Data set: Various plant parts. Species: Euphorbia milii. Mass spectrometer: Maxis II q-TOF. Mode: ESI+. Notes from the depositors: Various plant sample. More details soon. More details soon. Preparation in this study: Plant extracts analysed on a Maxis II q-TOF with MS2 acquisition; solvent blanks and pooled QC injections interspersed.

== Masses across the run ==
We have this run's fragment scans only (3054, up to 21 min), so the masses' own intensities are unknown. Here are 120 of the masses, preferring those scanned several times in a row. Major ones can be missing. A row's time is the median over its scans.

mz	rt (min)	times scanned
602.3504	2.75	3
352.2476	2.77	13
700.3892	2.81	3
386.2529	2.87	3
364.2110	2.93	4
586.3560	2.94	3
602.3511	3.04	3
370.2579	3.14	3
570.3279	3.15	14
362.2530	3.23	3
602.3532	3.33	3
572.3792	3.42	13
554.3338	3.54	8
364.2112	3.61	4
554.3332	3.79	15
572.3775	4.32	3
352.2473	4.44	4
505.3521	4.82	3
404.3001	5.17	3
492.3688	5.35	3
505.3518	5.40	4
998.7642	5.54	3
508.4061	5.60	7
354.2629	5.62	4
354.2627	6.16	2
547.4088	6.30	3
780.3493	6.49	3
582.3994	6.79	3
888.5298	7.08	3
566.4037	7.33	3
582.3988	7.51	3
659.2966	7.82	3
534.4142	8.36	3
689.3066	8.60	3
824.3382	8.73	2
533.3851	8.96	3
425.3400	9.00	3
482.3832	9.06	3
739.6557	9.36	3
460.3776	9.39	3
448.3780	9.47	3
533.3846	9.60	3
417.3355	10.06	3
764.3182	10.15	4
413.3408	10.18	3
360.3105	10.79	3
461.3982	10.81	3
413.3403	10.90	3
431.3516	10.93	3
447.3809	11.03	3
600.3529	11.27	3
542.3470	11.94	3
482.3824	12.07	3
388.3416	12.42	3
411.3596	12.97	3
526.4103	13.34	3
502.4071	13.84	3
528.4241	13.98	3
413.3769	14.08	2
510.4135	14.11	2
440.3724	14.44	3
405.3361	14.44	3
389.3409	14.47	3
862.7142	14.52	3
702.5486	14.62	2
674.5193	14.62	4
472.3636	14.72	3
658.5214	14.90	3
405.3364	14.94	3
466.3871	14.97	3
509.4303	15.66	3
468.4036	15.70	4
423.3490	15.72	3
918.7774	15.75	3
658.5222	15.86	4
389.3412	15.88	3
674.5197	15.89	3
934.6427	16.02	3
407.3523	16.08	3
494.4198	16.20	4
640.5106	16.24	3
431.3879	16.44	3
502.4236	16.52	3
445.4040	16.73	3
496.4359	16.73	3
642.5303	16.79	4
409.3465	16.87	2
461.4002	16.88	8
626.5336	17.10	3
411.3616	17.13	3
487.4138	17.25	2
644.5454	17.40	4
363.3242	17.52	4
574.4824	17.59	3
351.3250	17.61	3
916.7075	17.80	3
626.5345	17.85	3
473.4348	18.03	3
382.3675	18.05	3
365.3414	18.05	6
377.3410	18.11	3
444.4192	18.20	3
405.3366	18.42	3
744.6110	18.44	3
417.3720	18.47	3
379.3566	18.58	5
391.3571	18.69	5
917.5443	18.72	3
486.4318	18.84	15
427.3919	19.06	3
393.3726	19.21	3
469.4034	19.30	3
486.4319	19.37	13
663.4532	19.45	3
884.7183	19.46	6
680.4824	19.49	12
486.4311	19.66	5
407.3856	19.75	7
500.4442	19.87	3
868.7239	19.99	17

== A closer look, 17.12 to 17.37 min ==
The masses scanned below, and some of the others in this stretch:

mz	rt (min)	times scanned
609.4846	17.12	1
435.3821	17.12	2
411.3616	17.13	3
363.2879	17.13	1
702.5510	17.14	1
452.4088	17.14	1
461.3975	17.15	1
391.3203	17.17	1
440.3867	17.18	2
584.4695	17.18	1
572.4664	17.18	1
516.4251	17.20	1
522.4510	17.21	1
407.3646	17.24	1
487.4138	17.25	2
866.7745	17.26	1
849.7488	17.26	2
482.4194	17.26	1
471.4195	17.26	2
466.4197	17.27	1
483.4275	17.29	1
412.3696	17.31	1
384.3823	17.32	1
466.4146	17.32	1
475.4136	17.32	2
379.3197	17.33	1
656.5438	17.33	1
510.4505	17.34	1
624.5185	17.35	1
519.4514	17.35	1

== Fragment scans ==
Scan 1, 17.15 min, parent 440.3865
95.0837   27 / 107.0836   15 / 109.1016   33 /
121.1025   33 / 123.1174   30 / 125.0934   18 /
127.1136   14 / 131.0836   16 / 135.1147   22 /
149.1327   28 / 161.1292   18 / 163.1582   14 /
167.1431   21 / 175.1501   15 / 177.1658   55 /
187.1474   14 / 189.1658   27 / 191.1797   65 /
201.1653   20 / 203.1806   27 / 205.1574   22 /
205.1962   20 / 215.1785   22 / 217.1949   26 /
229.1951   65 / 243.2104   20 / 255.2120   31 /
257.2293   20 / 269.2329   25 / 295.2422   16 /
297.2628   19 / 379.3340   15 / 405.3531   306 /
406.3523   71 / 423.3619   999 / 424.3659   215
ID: The ion is C30H50NO+.
Peak assignments: 423.3619: C30H47O+; 405.3531: C30H45+; 229.1951: C17H25+; 191.1797: C14H23+

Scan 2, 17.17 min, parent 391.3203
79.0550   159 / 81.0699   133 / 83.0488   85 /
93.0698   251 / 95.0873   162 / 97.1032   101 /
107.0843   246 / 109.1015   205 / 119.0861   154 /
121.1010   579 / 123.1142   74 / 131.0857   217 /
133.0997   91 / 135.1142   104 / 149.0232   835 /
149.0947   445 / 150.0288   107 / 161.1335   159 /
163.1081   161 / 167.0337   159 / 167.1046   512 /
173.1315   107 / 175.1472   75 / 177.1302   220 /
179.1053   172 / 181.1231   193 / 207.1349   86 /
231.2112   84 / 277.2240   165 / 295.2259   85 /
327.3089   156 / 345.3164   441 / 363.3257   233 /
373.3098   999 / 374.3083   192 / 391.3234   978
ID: Precursor loses H2O to 373.3098, CO to 363.3257, CH2O2 to 345.3164. Small ions: 131.0857 C10H11+, 109.1015 C8H13+, 79.0550 C6H7+.

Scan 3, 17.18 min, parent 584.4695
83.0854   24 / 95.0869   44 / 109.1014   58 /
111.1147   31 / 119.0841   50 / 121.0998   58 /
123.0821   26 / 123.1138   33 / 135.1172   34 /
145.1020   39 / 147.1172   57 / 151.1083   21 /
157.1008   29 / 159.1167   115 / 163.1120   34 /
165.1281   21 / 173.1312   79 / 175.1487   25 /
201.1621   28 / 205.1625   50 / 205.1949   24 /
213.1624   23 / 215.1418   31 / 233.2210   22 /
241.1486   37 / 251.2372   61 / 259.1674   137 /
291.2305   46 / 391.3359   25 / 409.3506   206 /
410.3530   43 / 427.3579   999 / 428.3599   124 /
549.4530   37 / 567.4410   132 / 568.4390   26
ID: Formula candidates: C37H62NO4+ 0.58. If right, neutral C37H58O4, [M+NH4]+. Assuming C37H62NO4+: peaks explained: 567.4410 C37H59O4+, 427.3579 C29H47O2+, 291.2305 C19H31O2+, 259.1674 C17H23O2+, 251.2372 C17H31O+, 173.1312 C13H17+, 159.1167 C12H15+, 147.1172 C11H15+, 119.0841 C9H11+, 109.1014 C8H13+, 95.0869 C7H11+. Precursor loses NH3 to 567.4410.

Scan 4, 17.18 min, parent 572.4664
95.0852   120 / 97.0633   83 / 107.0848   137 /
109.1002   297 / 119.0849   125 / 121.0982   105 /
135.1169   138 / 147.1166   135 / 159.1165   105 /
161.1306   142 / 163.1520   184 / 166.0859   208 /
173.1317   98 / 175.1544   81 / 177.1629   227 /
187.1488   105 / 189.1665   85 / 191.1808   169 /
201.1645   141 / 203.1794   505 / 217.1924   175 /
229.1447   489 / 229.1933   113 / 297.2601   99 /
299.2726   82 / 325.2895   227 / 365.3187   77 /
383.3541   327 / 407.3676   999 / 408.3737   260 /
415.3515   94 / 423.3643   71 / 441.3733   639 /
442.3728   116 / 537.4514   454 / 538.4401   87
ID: Ion formula probably C36H62NO4+. This scan alone may not settle the call.
Peak assignments: 441.3733: C30H49O2+; 423.3643: C30H47O+; 415.3515: C28H47O2+; 407.3676: C30H47+; 365.3187: C27H41+; 325.2895: C24H37+; 299.2726: C22H35+; 297.2601: C22H33+; 229.1933: C17H25+; 229.1447: C12H21O4+; 217.1924: C16H25+; 203.1794: C15H23+; 201.1645: C15H21+; 191.1808: C14H23+; 187.1488: C14H19+; 177.1629: C13H21+; 173.1317: C13H17+; 166.0859: C9H12NO2+; 159.1165: C12H15+; 147.1166: C11H15+; 135.1169: C10H15+; 119.0849: C9H11+; 109.1002: C8H13+; 107.0848: C8H11+; 97.0633: C6H9O+; 95.0852: C7H11+

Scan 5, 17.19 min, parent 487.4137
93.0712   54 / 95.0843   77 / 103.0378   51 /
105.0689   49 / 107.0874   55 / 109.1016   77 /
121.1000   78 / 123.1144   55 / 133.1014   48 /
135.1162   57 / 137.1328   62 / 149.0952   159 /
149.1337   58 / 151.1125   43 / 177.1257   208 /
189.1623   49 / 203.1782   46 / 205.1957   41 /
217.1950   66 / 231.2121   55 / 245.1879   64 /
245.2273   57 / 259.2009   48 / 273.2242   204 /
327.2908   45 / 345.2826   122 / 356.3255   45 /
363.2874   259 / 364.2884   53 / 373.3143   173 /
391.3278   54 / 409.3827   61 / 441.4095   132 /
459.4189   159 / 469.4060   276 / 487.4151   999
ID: Formula only (level 4): ion C32H55O3+; adduct uncertain.
Peak assignments: 487.4151: precursor; 469.4060: C32H53O2+; 459.4189: C31H55O2+; 441.4095: C31H53O+; 409.3827: C30H49+; 363.2874: C23H39O3+; 327.2908: C20H39O3+; 245.2273: C18H29+; 245.1879: C17H25O+; 231.2121: C17H27+; 217.1950: C16H25+; 205.1957: C15H25+; 203.1782: C15H23+; 189.1623: C14H21+; 177.1257: C12H17O+; 151.1125: C10H15O+; 149.0952: C10H13O+; 137.1328: C10H17+; 135.1162: C10H15+; 109.1016: C8H13+; 105.0689: C8H9+; 103.0378: C4H7O3+; 95.0843: C7H11+; 93.0712: C7H9+

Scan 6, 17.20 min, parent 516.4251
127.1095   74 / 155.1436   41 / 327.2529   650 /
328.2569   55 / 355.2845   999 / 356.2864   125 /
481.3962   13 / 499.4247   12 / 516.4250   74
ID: C29H58NO6+; most likely C29H54O6 as [M+NH4]+. No structure assigned. Likely class: Glycerolipids.
Peak assignments: 516.4250: precursor; 355.2845: C21H39O4+; 327.2529: C19H35O4+; 155.1436: C10H19O+

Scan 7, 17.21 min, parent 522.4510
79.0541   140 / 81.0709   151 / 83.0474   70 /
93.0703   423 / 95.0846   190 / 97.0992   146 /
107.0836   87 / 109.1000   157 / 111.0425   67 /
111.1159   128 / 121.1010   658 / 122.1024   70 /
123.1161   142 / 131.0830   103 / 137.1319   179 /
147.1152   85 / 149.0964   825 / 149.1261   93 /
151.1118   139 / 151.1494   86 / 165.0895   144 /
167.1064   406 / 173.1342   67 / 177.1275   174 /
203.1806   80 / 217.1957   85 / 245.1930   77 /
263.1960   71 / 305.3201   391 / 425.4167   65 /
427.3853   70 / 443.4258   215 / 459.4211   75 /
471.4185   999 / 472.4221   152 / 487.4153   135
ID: Formula candidates: C32H60NO4+ 0.74. Assuming C32H60NO4+: assigned ions: 487.4153 C32H55O3+, 459.4211 C31H55O2+, 443.4258 C31H55O+, 425.4167 C31H53+, 305.3201 C22H41+, 217.1957 C16H25+, 203.1806 C15H23+, 177.1275 C12H17O+, 173.1342 C13H17+, 167.1064 C10H15O2+, 165.0895 C10H13O2+, 151.1494 C11H19+, 151.1118 C10H15O+, 149.0964 C10H13O+, 147.1152 C11H15+, 137.1319 C10H17+, 123.1161 C9H15+, 111.1159 C8H15+, 111.0425 C6H7O2+, 109.1000 C8H13+, 107.0836 C8H11+, 97.0992 C7H13+, 95.0846 C7H11+, 93.0703 C7H9+, 83.0474 C5H7O+, 81.0709 C6H9+, 79.0541 C6H7+. Precursor loses H2O + NH3 to 487.4153.

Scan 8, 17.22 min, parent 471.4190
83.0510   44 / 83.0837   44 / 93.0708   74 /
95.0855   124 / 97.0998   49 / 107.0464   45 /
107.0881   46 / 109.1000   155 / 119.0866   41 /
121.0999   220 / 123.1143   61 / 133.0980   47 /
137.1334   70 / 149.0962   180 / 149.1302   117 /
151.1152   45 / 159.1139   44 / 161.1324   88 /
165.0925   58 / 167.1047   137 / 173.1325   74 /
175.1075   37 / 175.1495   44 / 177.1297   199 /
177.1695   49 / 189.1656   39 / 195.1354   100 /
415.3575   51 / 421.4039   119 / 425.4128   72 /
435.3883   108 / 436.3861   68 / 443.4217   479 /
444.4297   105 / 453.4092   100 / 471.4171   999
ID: Precursor loses H2O to 453.4092, CO to 443.4217, CH2O2 to 425.4128, C4H8 to 415.3575. Small ions: 137.1334 C10H17+, 97.0998 C7H13+, 93.0708 C7H9+, 83.0837 C6H11+.

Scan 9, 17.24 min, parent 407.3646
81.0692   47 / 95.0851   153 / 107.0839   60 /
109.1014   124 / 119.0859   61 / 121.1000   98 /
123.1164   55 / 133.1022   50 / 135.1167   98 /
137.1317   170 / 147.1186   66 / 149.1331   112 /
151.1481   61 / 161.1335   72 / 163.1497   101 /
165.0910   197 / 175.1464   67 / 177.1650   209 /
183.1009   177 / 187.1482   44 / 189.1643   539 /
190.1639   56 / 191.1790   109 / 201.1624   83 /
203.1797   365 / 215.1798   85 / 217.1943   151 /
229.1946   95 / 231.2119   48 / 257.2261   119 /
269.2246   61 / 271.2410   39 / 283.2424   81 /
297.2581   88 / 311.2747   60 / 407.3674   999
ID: The ion is C30H47+. Possibly formed in the source.
Peak assignments: 407.3674: precursor; 311.2747: C23H35+; 297.2581: C22H33+; 283.2424: C21H31+; 271.2410: C20H31+; 269.2246: C20H29+; 257.2261: C19H29+; 231.2119: C17H27+; 229.1946: C17H25+; 217.1943: C16H25+; 215.1798: C16H23+; 203.1797: C15H23+; 201.1624: C15H21+; 191.1790: C14H23+; 189.1643: C14H21+; 187.1482: C14H19+; 177.1650: C13H21+; 175.1464: C13H19+; 163.1497: C12H19+; 151.1481: C11H19+; 137.1317: C10H17+; 135.1167: C10H15+; 123.1164: C9H15+; 119.0859: C9H11+; 109.1014: C8H13+; 107.0839: C8H11+; 95.0851: C7H11+; 81.0692: C6H9+

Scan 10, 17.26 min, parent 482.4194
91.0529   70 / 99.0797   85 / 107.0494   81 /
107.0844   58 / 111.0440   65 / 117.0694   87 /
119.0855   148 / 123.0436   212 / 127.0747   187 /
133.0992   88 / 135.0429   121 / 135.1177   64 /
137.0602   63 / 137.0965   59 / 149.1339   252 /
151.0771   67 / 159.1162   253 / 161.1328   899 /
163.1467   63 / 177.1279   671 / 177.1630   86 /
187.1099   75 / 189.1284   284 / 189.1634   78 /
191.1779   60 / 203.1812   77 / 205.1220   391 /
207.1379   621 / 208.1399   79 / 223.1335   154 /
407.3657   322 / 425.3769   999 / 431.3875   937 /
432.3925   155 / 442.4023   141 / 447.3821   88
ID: Small ions: 135.1177 C10H15+.

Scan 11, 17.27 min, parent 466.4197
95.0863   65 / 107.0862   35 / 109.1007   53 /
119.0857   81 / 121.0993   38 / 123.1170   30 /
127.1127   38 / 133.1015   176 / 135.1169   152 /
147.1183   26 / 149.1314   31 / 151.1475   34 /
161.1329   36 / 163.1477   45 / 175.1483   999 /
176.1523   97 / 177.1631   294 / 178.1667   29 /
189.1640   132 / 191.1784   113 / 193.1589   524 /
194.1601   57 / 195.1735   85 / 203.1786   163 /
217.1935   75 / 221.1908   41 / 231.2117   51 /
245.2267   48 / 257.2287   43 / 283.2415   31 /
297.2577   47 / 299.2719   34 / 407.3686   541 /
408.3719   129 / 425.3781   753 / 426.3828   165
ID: Ion formula probably C27H57NNaO3+. Another ion of the same compound would help confirm this.
Peak assignments: 245.2267: C18H29+; 231.2117: C17H27+; 221.1908: C15H25O+; 193.1589: C13H21O+; 189.1640: C14H21+; 175.1483: C13H19+; 163.1477: C12H19+; 135.1169: C10H15+; 119.0857: C9H11+; 109.1007: C8H13+; 95.0863: C7H11+

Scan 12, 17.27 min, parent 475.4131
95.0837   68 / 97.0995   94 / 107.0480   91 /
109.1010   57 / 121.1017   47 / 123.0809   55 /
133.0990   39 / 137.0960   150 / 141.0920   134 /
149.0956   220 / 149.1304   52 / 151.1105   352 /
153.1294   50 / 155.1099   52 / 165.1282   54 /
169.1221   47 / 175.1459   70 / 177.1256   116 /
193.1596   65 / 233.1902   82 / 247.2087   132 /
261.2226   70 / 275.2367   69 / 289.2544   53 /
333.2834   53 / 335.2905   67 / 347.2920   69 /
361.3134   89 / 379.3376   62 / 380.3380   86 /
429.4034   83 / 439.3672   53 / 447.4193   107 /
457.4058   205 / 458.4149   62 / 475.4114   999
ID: Ion formula probably C31H55O3+.
Peak assignments: 475.4114: precursor; 457.4058: C31H53O2+; 447.4193: C30H55O2+; 429.4034: C30H53O+; 379.3376: C28H43+; 361.3134: C24H41O2+; 347.2920: C23H39O2+; 335.2905: C22H39O2+; 289.2544: C20H33O+; 275.2367: C19H31O+; 261.2226: C18H29O+; 233.1902: C16H25O+; 193.1596: C13H21O+; 177.1256: C12H17O+; 175.1459: C13H19+; 169.1221: C10H17O2+; 165.1282: C11H17O+; 151.1105: C10H15O+; 149.0956: C10H13O+; 141.0920: C8H13O2+; 137.0960: C9H13O+; 123.0809: C8H11O+; 109.1010: C8H13+; 107.0480: C7H7O+; 97.0995: C7H13+; 95.0837: C7H11+

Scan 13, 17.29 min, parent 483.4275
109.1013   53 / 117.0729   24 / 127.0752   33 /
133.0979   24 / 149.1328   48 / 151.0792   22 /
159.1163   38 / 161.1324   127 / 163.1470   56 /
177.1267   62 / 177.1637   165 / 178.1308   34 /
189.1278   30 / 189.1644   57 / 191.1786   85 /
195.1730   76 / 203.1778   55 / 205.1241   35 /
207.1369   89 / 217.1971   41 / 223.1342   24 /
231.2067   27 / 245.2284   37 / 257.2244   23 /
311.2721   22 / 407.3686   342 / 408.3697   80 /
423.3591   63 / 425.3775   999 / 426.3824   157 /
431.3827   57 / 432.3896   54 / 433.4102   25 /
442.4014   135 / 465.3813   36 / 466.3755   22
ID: Ion formula probably C32H55N2O+.
Peak assignments: 442.4014: C30H52NO+; 425.3775: C30H49O+; 423.3591: C30H47O+; 407.3686: C30H47+; 217.1971: C16H25+; 203.1778: C15H23+; 195.1730: C13H23O+; 191.1786: C14H23+; 189.1644: C14H21+; 177.1637: C13H21+; 177.1267: C12H17O+; 163.1470: C12H19+; 109.1013: C8H13+

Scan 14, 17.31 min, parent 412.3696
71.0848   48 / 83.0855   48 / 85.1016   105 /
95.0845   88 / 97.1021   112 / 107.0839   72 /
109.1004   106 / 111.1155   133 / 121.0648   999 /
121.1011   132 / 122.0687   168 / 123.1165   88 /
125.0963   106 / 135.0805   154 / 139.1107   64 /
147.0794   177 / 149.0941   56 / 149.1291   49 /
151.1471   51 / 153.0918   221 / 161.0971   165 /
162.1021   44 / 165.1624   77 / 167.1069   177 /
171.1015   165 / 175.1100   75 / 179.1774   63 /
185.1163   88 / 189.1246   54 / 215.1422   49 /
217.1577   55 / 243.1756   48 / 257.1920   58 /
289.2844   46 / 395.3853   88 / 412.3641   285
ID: Ion formula probably C29H47O+. The selected precursor is its M+1 isotope peak.

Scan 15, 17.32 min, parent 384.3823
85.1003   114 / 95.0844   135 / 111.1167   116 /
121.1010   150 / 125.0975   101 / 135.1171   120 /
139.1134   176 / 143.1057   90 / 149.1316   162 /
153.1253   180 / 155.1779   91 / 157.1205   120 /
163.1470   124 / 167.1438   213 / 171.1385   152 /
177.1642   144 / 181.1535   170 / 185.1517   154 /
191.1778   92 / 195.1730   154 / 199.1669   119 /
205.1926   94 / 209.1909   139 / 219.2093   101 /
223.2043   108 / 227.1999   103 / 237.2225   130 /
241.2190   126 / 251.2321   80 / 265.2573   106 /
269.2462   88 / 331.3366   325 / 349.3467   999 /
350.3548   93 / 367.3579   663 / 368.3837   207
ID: C24H50NO2+; most likely C24H46O2 as [M+NH4]+. No structure assigned.
Peak assignments: 367.3579: C24H47O2+; 349.3467: C24H45O+; 331.3366: C24H43+; 269.2462: C17H33O2+; 227.1999: C14H27O2+; 209.1909: C14H25O+; 205.1926: C15H25+; 199.1669: C12H23O2+; 195.1730: C13H23O+; 191.1778: C14H23+; 185.1517: C11H21O2+; 177.1642: C13H21+; 171.1385: C10H19O2+; 167.1438: C11H19O+; 163.1470: C12H19+; 157.1205: C9H17O2+; 155.1779: C11H23+; 153.1253: C10H17O+; 143.1057: C8H15O2+; 135.1171: C10H15+; 125.0975: C8H13O+; 111.1167: C8H15+; 95.0844: C7H11+; 85.1003: C6H13+

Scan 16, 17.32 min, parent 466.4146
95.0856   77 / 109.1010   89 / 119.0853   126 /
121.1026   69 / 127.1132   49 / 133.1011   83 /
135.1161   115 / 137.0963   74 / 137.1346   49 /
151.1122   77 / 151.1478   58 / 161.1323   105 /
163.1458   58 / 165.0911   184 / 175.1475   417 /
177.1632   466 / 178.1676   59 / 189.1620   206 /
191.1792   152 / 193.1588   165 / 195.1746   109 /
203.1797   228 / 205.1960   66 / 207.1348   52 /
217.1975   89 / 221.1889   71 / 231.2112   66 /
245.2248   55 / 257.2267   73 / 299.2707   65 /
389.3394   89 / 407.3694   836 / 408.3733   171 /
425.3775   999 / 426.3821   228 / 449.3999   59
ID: Formula candidates: C31H52N3+ 0.16.

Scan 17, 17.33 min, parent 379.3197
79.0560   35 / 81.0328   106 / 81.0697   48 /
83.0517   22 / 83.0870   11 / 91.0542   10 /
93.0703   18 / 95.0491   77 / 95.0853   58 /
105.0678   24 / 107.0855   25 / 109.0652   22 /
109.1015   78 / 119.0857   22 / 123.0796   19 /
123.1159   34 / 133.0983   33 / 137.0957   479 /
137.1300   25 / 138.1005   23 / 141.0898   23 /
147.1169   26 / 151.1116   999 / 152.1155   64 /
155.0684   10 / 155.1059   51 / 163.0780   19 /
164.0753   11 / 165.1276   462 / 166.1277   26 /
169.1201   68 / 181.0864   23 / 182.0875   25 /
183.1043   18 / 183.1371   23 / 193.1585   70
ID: Ion formula probably C24H43O3+.
Peak assignments: 193.1585: C13H21O+; 169.1201: C10H17O2+; 165.1276: C11H17O+; 155.1059: C9H15O2+; 151.1116: C10H15O+; 137.0957: C9H13O+; 109.1015: C8H13+; 95.0853: C7H11+; 95.0491: C6H7O+; 81.0697: C6H9+; 81.0328: C5H5O+

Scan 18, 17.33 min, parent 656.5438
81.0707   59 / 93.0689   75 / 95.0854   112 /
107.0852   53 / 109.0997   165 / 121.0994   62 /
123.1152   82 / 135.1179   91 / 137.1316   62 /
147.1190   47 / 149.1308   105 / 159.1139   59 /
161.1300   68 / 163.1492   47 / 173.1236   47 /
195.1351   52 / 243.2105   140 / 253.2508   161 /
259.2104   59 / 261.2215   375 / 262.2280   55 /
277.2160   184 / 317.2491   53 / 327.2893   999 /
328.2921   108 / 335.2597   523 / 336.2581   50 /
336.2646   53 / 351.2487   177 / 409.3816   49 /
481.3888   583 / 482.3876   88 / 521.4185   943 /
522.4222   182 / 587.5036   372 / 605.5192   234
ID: The ion is C38H74NO7+.
Peak assignments: 482.3876: C28H52NO5+; 481.3888: C29H53O5+; 351.2487: C21H35O4+; 335.2597: C21H35O3+; 327.2893: C20H39O3+; 317.2491: C21H33O2+; 277.2160: C18H29O2+; 261.2215: C18H29O+; 253.2508: C17H33O+; 243.2105: C18H27+; 163.1492: C12H19+; 137.1316: C10H17+; 135.1179: C10H15+; 123.1152: C9H15+; 109.0997: C8H13+; 107.0852: C8H11+; 95.0854: C7H11+; 93.0689: C7H9+; 81.0707: C6H9+

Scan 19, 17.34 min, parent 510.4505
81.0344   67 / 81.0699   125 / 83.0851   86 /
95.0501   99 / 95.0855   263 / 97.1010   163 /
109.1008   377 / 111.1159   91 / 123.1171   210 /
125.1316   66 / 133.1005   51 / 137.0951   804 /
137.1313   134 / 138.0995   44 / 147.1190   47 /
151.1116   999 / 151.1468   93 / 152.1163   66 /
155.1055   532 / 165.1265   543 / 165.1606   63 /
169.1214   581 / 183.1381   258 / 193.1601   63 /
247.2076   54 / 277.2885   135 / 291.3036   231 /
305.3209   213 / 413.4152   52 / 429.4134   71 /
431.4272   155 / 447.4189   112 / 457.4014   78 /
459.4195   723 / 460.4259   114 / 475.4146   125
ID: Ion formula probably C31H60NO4+.
Peak assignments: 475.4146: C31H55O3+; 457.4014: C31H53O2+; 447.4189: C30H55O2+; 431.4272: C30H55O+; 429.4134: C30H53O+; 413.4152: C30H53+; 305.3209: C22H41+; 291.3036: C21H39+; 277.2885: C20H37+; 247.2076: C17H27O+; 193.1601: C13H21O+; 183.1381: C11H19O2+; 169.1214: C10H17O2+; 165.1265: C11H17O+; 155.1055: C9H15O2+; 151.1468: C11H19+; 151.1116: C10H15O+; 137.1313: C10H17+; 137.0951: C9H13O+; 125.1316: C9H17+; 123.1171: C9H15+; 111.1159: C8H15+; 109.1008: C8H13+; 97.1010: C7H13+; 95.0855: C7H11+; 95.0501: C6H7O+; 83.0851: C6H11+; 81.0699: C6H9+; 81.0344: C5H5O+

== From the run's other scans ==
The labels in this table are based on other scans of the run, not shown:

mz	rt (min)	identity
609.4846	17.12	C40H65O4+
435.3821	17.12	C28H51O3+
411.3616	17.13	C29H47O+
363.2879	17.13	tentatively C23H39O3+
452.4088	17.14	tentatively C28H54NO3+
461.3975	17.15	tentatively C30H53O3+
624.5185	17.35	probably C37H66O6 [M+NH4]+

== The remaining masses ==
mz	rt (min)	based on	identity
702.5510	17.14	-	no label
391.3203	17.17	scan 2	no label
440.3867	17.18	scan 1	C30H50NO+
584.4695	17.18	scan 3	no label
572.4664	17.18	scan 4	tentatively C36H62NO4+
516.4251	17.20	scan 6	probably C29H54O6 [M+NH4]+
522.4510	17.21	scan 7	no label
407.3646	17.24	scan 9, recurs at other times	C30H47+ (perhaps background, or a peak's tail)
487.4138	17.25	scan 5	C32H55O3+
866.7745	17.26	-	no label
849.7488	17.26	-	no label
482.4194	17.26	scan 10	no label
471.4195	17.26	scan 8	no label
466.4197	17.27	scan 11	tentatively C27H57NNaO3+
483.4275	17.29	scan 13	tentatively C32H55N2O+
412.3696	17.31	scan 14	perhaps an isotope peak of C29H47O+
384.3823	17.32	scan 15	probably C24H46O2 [M+NH4]+
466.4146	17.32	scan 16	no label
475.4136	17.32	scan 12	tentatively C31H55O3+
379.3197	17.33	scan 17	tentatively C24H43O3+
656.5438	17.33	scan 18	C38H74NO7+
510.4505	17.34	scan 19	tentatively C31H60NO4+
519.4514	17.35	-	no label